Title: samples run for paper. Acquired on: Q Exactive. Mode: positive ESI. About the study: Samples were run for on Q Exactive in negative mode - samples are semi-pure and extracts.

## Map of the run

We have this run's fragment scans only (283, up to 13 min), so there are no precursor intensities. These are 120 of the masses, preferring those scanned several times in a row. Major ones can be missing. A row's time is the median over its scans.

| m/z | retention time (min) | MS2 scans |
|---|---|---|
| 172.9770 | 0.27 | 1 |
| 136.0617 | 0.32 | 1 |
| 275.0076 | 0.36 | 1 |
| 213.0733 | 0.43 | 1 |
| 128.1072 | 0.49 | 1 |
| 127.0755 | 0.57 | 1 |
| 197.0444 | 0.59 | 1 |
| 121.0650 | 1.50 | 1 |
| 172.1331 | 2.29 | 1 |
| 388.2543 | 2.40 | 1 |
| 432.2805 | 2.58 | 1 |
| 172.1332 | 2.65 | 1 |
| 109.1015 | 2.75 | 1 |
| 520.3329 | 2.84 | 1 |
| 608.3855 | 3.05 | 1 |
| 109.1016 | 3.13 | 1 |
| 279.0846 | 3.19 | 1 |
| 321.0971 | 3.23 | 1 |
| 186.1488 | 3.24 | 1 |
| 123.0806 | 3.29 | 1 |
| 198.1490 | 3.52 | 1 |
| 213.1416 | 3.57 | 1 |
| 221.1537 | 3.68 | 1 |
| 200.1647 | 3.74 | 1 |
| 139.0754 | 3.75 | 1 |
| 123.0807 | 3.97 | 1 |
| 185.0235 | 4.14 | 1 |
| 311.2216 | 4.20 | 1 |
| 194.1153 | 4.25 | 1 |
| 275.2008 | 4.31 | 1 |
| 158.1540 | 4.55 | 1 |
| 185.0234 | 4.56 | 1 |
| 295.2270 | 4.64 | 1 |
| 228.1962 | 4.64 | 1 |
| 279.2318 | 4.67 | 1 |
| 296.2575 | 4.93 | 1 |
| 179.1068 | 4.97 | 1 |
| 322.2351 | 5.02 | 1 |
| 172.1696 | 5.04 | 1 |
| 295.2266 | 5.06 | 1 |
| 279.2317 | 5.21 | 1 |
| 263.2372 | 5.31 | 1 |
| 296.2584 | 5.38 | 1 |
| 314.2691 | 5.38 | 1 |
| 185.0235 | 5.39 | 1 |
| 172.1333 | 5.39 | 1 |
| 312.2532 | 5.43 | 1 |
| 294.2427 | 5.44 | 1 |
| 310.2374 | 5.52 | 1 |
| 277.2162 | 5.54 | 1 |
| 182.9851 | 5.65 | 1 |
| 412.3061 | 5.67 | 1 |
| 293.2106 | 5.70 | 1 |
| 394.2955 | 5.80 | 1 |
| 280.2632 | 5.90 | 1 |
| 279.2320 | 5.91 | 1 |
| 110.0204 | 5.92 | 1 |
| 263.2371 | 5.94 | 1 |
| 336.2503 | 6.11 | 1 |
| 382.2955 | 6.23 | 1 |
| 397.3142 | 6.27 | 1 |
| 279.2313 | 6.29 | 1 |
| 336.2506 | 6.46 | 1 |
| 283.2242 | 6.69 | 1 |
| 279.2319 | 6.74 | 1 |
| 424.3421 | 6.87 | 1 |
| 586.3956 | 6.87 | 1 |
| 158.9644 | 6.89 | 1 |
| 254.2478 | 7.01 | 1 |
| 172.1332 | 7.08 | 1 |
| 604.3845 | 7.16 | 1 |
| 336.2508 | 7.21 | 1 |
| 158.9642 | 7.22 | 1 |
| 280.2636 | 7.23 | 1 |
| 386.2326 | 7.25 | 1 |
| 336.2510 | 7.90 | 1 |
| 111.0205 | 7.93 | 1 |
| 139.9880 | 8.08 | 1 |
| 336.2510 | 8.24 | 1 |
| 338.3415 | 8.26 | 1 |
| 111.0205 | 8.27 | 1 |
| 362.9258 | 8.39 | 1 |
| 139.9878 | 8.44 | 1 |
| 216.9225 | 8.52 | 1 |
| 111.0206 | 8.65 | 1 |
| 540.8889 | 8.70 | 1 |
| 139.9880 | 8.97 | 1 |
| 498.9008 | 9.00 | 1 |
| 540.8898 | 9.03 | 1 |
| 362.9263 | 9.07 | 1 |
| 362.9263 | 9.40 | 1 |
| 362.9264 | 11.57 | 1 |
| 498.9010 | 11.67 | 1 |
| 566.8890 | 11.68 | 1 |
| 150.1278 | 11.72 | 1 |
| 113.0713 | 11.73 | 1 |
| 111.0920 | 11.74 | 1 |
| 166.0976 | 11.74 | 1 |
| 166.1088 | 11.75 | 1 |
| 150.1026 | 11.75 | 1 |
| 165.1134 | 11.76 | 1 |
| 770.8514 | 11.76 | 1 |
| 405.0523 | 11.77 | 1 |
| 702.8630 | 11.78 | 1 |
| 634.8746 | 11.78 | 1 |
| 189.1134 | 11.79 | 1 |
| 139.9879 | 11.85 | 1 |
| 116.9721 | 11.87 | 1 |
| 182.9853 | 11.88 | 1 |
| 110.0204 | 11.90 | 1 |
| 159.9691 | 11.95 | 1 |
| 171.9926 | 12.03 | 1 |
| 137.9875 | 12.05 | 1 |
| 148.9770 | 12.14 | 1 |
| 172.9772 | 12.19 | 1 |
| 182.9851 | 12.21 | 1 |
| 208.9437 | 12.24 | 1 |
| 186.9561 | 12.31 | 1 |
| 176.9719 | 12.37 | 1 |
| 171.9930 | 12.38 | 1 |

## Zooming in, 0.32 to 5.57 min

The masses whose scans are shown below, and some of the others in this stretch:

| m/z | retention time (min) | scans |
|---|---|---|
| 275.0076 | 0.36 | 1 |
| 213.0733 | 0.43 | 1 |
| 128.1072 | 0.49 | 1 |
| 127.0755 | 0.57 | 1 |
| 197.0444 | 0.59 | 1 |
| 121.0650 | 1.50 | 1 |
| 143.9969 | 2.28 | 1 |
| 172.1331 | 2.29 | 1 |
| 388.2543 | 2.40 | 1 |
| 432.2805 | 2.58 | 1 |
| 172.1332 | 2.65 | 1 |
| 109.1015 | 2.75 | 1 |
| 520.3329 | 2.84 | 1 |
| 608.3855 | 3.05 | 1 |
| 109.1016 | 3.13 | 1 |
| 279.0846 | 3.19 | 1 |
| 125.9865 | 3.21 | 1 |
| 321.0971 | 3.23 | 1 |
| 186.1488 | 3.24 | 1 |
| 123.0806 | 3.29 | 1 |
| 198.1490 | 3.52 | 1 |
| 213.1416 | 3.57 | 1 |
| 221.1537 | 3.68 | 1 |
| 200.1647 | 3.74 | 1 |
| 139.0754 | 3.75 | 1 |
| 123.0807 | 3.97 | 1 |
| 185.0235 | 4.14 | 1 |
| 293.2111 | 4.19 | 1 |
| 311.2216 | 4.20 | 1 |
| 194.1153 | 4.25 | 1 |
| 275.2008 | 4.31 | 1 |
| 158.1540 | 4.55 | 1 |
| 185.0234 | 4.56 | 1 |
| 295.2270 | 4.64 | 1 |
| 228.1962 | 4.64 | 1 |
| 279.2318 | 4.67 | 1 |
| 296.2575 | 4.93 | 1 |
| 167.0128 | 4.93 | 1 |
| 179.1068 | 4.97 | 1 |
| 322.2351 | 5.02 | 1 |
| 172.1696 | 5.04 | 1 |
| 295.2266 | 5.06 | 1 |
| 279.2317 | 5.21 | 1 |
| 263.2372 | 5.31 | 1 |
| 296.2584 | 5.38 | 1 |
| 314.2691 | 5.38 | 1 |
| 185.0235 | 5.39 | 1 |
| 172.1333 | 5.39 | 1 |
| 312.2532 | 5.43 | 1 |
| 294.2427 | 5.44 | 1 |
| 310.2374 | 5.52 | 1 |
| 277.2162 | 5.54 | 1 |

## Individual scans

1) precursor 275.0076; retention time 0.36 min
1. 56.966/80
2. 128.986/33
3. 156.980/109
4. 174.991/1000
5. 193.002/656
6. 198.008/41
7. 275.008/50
Reads as metal adduct ion. Confidence 0.89.

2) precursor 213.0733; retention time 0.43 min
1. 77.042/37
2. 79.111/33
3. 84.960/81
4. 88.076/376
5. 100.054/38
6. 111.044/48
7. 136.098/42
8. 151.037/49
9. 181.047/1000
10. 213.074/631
Mass differences fit CH4O to 181.047. Candidate ion formulas, none certain: C6H17N2O2S2+ 0.13. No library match.

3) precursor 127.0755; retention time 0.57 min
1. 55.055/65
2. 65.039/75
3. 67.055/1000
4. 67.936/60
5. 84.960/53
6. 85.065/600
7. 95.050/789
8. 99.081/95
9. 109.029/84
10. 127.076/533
Fragments: 95.050 C6H7O+, 67.055 C5H7+. Composition C7H11O2+; not identified further. Confidence 1.00.
Structure candidates for C7H10O2 [M+H]+, most likely first:
Methyl sorbate, CC=CC=CC(=O)OC 0.32
none of these 0.68

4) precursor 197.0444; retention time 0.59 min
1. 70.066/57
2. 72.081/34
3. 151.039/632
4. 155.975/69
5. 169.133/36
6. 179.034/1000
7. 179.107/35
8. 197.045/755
Mass differences fit H2O to 179.034, CH2O2 to 151.039. Fragments: 179.034 C9H7O4+, 151.039 C8H7O3+. Likely formula C9H8O5 ([M+H]+, ion C9H9O5+). Confidence 0.82.

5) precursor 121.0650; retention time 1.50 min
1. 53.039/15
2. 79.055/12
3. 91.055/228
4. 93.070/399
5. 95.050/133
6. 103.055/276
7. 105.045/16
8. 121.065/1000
Peaks explained: 103.055 C8H7+, 95.050 C6H7O+, 93.070 C7H9+, 91.055 C7H7+. Composition C8H9O+; not identified further. Confidence 1.00. Class: Benzene and substituted derivatives.

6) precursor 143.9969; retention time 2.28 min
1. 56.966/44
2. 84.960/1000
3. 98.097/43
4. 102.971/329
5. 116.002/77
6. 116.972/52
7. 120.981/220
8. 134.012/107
Reads as calcium adduct ion (CaC4H5N2Na+). Confidence 0.80.

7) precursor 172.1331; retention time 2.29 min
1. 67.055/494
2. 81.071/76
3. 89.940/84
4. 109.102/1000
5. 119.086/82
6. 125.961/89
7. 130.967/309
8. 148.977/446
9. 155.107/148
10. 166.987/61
Assigned ions: 155.107 C9H15O2+, 109.102 C8H13+, 67.055 C5H7+. Likely formula C9H14O2 ([M+NH4]+, ion C9H18NO2+). Confidence 0.90.

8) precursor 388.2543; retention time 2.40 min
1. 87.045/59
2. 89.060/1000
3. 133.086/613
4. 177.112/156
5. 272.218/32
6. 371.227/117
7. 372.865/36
Assigned product ions: 133.086 C6H13O3+, 89.060 C4H9O2+. Best structure, with high confidence: Octaethylene glycol, OCCOCCOCCOCCOCCOCCOCCOCCO (C16H34O9, [M+NH4]+). Confidence 0.91. Class: Organooxygen compounds.
Structure candidates for C16H34O9 [M+NH4]+, most likely first:
Octaethylene glycol, OCCOCCOCCOCCOCCOCCOCCOCCO 0.91
none of these 0.09

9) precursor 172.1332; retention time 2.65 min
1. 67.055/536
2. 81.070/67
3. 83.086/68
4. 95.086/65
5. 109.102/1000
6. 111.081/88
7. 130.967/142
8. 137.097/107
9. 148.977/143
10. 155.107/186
Peaks explained: 155.107 C9H15O2+, 137.097 C9H13O+, 109.102 C8H13+, 67.055 C5H7+. Likely formula C9H14O2 ([M+NH4]+, ion C9H18NO2+). Confidence 0.92.

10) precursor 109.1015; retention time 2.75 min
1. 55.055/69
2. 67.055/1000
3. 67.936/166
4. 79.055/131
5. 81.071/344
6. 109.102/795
Fragment formulas: 81.071 C6H9+, 67.055 C5H7+. Composition C8H13+; not identified further. Confidence 1.00.

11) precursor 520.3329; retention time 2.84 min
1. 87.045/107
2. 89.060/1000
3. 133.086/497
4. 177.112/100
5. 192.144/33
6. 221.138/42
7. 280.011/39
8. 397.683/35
Assigned ions: 133.086 C6H13O3+, 89.060 C4H9O2+. undecaethylene glycol, C22H46O12, [M+NH4]+, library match (level 2). SMILES OCCOCCOCCOCCOCCOCCOCCOCCOCCOCCOCCO No standard was run, so an isomer is possible. (Organooxygen compounds)

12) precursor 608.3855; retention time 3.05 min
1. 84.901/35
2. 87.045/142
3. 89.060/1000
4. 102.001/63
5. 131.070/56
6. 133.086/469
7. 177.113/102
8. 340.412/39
Fragments: 133.086 C6H13O3+, 89.060 C4H9O2+, 87.045 C4H7O2+. Best structure, with high confidence: HO-PEG13-OH, OCCOCCOCCOCCOCCOCCOCCOCCOCCOCCOCCOCCOCCO (C26H54O14, [M+NH4]+). Confidence 0.97. Class: Organooxygen compounds.
Structure candidates for C26H54O14 [M+NH4]+, most likely first:
HO-PEG13-OH, OCCOCCOCCOCCOCCOCCOCCOCCOCCOCCOCCOCCOCCO 0.97
none of these 0.03

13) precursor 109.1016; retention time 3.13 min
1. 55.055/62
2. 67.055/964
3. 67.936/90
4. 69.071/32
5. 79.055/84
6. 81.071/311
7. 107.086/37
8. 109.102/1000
Assigned ions: 81.071 C6H9+, 79.055 C6H7+, 67.055 C5H7+, 55.055 C4H7+. Composition C8H13+; not identified further. Confidence 1.00.

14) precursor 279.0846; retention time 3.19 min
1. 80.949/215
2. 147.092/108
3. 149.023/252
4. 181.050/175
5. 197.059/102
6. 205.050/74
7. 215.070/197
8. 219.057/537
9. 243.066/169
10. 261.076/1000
Mass differences fit H2O to 261.076. Low-mass fragments fit 147.092 C9H11N2+. No confident formula. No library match.

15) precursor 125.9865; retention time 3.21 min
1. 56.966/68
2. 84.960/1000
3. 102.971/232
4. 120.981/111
Reads as calcium adduct ion (CaC3H4NO2+). Confidence 0.65.

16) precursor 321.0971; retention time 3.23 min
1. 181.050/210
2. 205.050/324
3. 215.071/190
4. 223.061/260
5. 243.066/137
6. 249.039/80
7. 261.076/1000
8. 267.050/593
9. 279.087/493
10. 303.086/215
Mass differences fit H2O to 303.086, C2H2O to 279.087, C2H4O2 to 261.076. Peaks explained: 279.087 C14H15O6+, 267.050 C12H11O7+, 261.076 C14H13O5+, 205.050 C11H9O4+. Tentatively Epicoccalone, CC(=O)C(C)C(=O)c1cc2c(CO)c(C)c(O)c(O)c2oc1=O (C16H16O7, [M+H]+). Confidence 0.68.
Structure candidates for C16H16O7 [M+H]+, most likely first:
Epicoccalone, CC(=O)C(C)C(=O)c1cc2c(CO)c(C)c(O)c(O)c2oc1=O 0.68
CC(=O)Oc1cc(O)c2c(c1)OC1C(C2)OC2(C)OC(=O)CC12 0.05
none of these 0.27

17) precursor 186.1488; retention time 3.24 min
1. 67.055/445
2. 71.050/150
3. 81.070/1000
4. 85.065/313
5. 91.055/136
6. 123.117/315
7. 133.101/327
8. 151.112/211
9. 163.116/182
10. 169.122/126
Composition C10H20NO2+; not identified further. Confidence 1.00.

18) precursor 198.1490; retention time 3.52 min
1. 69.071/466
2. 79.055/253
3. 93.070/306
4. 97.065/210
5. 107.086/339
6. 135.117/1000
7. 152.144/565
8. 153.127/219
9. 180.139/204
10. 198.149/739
Fragment formulas: 152.144 C10H18N+, 135.117 C10H15+, 107.086 C8H11+, 93.070 C7H9+, 79.055 C6H7+, 69.071 C5H9+. Composition C11H20NO2+; not identified further. Confidence 1.00.

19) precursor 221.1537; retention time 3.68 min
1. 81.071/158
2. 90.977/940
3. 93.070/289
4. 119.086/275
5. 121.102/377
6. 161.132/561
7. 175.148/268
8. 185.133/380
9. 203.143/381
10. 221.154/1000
Mass differences fit H2O to 203.143, 2 H2O to 185.133, CH2O2 to 175.148, C2H4O2 to 161.132. Assigned ions: 203.143 C14H19O+, 185.133 C14H17+, 161.132 C12H17+, 121.102 C9H13+, 119.086 C9H11+, 93.070 C7H9+. Composition C14H21O2+; not identified further. Confidence 1.00.

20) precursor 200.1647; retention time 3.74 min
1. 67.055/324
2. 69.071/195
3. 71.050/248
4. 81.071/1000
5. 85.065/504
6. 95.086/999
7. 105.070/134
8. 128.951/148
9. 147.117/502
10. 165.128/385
Peaks explained: 95.086 C7H11+, 81.071 C6H9+. Composition C11H22NO2+; not identified further. Confidence 0.96.

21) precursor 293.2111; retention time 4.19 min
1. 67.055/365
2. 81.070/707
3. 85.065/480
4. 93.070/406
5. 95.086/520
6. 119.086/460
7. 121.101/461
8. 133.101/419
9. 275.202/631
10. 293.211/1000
Fragment formulas: 275.202 C18H27O2+, 81.070 C6H9+. Composition C18H29O3+; not identified further. Confidence 1.00.

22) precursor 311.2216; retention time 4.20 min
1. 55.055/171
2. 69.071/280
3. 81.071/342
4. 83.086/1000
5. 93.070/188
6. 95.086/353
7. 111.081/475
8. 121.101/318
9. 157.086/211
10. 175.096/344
Peaks explained: 175.096 C8H15O4+, 121.101 C9H13+, 111.081 C7H11O+, 95.086 C7H11+, 83.086 C6H11+, 81.071 C6H9+. Composition C18H31O4+; not identified further. Confidence 0.99.

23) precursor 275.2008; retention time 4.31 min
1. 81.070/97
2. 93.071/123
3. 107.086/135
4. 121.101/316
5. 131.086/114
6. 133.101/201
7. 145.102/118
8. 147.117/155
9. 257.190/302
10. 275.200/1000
Assigned product ions: 257.190 C18H25O+, 147.117 C11H15+, 133.101 C10H13+, 121.101 C9H13+. Composition C18H27O2+; not identified further. Confidence 1.00.

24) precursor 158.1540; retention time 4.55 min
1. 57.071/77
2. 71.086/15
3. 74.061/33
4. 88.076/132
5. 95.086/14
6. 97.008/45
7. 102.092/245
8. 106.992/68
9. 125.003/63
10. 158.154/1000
Fragment formulas: 102.092 C5H12NO+, 88.076 C4H10NO+. Likely formula C9H19NO ([M+H]+, ion C9H20NO+). Confidence 0.93.

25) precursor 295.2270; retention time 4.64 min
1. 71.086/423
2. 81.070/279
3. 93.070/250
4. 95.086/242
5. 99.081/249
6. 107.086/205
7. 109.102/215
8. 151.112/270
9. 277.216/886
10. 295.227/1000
Assigned product ions: 277.216 C18H29O2+, 81.070 C6H9+, 71.086 C5H11+. Composition C18H31O3+; not identified further. Confidence 1.00.

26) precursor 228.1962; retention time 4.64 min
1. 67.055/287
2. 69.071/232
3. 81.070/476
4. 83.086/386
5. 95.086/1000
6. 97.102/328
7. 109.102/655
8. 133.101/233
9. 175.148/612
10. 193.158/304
Assigned product ions: 175.148 C13H19+, 109.102 C8H13+, 97.102 C7H13+, 95.086 C7H11+, 83.086 C6H11+, 81.070 C6H9+. Composition C13H26NO2+; not identified further. Confidence 1.00. Class: Fatty Acyls.

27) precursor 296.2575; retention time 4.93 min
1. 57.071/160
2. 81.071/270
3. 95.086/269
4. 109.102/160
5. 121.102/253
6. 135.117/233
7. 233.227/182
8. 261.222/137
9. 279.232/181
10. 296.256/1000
Mass differences fit NH3 to 279.232, H2O + NH3 to 261.222. Candidate ion formulas, none certain: C18H34NO2+ 0.76. Under C18H34NO2+: peaks explained: 279.232 C18H31O2+, 233.227 C17H29+, 135.117 C10H15+, 121.102 C9H13+, 95.086 C7H11+, 81.071 C6H9+. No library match.

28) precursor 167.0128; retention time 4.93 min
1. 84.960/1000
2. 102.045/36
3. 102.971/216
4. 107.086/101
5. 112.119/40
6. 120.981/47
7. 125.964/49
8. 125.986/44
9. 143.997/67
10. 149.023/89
Reads as inorganic or metal-containing ion. A better scan would help confirm this. Confidence 0.78.

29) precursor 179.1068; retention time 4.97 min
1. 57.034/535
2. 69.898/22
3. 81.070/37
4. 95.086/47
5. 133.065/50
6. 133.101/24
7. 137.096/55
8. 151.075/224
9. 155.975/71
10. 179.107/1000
Composition C11H15O2+; not identified further. Confidence 1.00.

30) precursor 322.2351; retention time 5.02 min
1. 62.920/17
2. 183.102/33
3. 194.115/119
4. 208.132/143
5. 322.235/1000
Assigned ions: 208.132 C10H19NNaO2+, 194.115 C9H17NNaO2+, 183.102 C10H15O3+. Composition C17H33NNaO3+; not identified further. Confidence 0.92. Class: Carboxylic acids and derivatives.

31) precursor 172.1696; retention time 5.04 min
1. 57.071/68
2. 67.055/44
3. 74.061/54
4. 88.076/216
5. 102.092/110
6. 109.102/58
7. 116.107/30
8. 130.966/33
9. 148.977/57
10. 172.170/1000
Mass differences fit C4H8 to 116.107. Fragments: 102.092 C5H12NO+, 88.076 C4H10NO+, 57.071 C4H9+. Likely Decanamide, CCCCCCCCCC(N)=O (C10H21NO, [M+H]+). Confidence 0.71. Class: Fatty Acyls.
Structure candidates for C10H21NO [M+H]+, most likely first:
Decanamide, CCCCCCCCCC(N)=O 0.71
none of these 0.29

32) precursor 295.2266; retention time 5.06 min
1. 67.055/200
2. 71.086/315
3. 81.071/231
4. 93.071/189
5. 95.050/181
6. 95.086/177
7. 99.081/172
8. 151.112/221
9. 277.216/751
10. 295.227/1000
Fragment formulas: 277.216 C18H29O2+, 71.086 C5H11+. Likely formula C18H30O3 ([M+H]+, ion C18H31O3+). Confidence 0.91.

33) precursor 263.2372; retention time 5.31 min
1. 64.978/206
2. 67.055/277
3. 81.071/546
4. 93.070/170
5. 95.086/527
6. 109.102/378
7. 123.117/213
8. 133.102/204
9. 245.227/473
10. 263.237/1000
Mass differences fit H2O to 245.227. Fragment formulas: 95.086 C7H11+, 81.071 C6H9+. Composition C18H31O+; not identified further. Confidence 1.00.

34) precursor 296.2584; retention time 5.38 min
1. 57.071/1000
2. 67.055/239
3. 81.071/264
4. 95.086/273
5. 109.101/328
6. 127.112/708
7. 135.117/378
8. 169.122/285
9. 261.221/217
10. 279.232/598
Assigned product ions: 279.232 C18H31O2+, 127.112 C8H15O+, 57.071 C4H9+. Composition C18H34NO2+; not identified further. Confidence 0.99.

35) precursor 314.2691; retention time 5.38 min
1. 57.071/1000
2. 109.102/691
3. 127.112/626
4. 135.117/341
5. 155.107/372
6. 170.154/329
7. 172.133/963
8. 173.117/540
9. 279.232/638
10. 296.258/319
Assigned ions: 279.232 C18H31O2+, 173.117 C9H17O3+, 172.133 C9H18NO2+, 127.112 C8H15O+, 109.102 C8H13+, 57.071 C4H9+. Composition C18H36NO3+; not identified further. Confidence 1.00.

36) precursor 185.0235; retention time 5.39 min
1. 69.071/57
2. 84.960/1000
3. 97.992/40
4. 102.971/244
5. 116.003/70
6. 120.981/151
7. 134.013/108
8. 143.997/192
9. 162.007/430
Reads as calcium adduct ion (CaC5H9N2O3+). Confidence 0.93.

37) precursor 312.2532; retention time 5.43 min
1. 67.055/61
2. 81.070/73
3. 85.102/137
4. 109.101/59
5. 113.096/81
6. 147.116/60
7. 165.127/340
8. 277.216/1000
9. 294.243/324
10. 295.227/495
Assigned product ions: 295.227 C18H31O3+, 294.243 C18H32NO2+, 277.216 C18H29O2+, 165.127 C11H17O+. Composition C18H34NO3+; not identified further. Confidence 1.00.

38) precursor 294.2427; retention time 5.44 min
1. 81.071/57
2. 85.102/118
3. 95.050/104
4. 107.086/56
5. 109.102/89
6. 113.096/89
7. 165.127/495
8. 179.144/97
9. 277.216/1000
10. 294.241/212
Assigned product ions: 277.216 C18H29O2+, 165.127 C11H17O+, 95.050 C6H7O+, 85.102 C6H13+. Composition C18H32NO2+; not identified further. Confidence 0.99.

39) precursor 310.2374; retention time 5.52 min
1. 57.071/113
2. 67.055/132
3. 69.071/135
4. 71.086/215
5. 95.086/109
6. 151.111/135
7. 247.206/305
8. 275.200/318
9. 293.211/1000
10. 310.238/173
Assigned ions: 293.211 C18H29O3+, 247.206 C17H27O+, 151.111 C10H15O+, 71.086 C5H11+. Composition C18H32NO3+; not identified further. Confidence 1.00.

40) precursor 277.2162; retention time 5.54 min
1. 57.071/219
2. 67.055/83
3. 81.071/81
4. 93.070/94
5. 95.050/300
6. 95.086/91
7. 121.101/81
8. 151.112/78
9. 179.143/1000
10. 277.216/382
Fragment formulas: 179.143 C12H19O+, 95.050 C6H7O+, 57.071 C4H9+. Composition C18H29O2+; not identified further. Confidence 1.00.

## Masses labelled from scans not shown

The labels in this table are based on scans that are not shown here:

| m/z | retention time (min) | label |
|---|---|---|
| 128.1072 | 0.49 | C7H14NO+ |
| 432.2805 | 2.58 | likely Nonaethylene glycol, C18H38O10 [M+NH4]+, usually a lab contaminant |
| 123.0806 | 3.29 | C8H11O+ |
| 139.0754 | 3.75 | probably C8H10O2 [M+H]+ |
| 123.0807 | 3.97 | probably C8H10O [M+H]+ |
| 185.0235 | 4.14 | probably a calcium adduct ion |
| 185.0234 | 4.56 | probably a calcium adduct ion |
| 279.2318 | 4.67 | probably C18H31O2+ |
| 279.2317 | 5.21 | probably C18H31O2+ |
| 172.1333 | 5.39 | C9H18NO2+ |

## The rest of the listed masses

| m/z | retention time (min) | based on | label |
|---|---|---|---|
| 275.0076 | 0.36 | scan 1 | probably a metal adduct ion |
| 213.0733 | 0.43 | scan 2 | no label |
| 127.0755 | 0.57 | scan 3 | C7H11O2+ |
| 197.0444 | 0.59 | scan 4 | probably C9H8O5 [M+H]+ |
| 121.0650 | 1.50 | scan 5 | C8H9O+ |
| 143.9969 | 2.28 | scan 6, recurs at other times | probably a calcium adduct ion (perhaps background, or a peak's tail) |
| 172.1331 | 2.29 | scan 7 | probably C9H14O2 [M+NH4]+ |
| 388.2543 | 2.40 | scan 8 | Octaethylene glycol, C16H34O9 [M+NH4]+, usually a lab contaminant |
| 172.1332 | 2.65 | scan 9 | probably C9H14O2 [M+NH4]+ |
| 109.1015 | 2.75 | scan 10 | C8H13+ |
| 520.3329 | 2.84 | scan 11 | putatively undecaethylene glycol, C22H46O12 [M+NH4]+, usually a lab contaminant |
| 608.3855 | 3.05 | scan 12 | HO-PEG13-OH, C26H54O14 [M+NH4]+, usually a lab contaminant |
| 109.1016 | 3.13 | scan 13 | C8H13+ |
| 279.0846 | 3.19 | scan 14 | no label |
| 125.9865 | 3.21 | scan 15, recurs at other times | probably a calcium adduct ion (perhaps background, or a peak's tail) |
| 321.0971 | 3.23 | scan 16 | tentatively Epicoccalone, C16H16O7 [M+H]+ |
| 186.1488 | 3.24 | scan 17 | C10H20NO2+ |
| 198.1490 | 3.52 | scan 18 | C11H20NO2+ |
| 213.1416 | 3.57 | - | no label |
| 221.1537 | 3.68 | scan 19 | C14H21O2+ |
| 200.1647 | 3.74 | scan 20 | C11H22NO2+ |
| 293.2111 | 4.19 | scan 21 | C18H29O3+ |
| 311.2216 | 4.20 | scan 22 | C18H31O4+ |
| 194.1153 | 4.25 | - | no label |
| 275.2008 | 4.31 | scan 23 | C18H27O2+ |
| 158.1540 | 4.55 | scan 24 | probably C9H19NO [M+H]+ |
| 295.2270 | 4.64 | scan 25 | C18H31O3+ |
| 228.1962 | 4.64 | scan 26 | C13H26NO2+ |
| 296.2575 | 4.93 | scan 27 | no label |
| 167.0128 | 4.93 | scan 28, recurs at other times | probably an inorganic or metal-containing ion (perhaps background, or a peak's tail) |
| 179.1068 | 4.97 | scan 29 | C11H15O2+ |
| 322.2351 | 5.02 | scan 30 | C17H33NNaO3+ |
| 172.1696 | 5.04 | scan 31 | likely Decanamide, C10H21NO [M+H]+ |
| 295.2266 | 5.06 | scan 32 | probably C18H30O3 [M+H]+ |
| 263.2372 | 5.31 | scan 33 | C18H31O+ |
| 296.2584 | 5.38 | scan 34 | C18H34NO2+ |
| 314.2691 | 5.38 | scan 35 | C18H36NO3+ |
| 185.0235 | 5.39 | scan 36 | probably a calcium adduct ion |
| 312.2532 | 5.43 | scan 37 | C18H34NO3+ |
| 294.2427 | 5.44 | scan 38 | C18H32NO2+ |
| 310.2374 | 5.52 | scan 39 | C18H32NO3+ |
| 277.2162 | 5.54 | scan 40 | C18H29O2+ |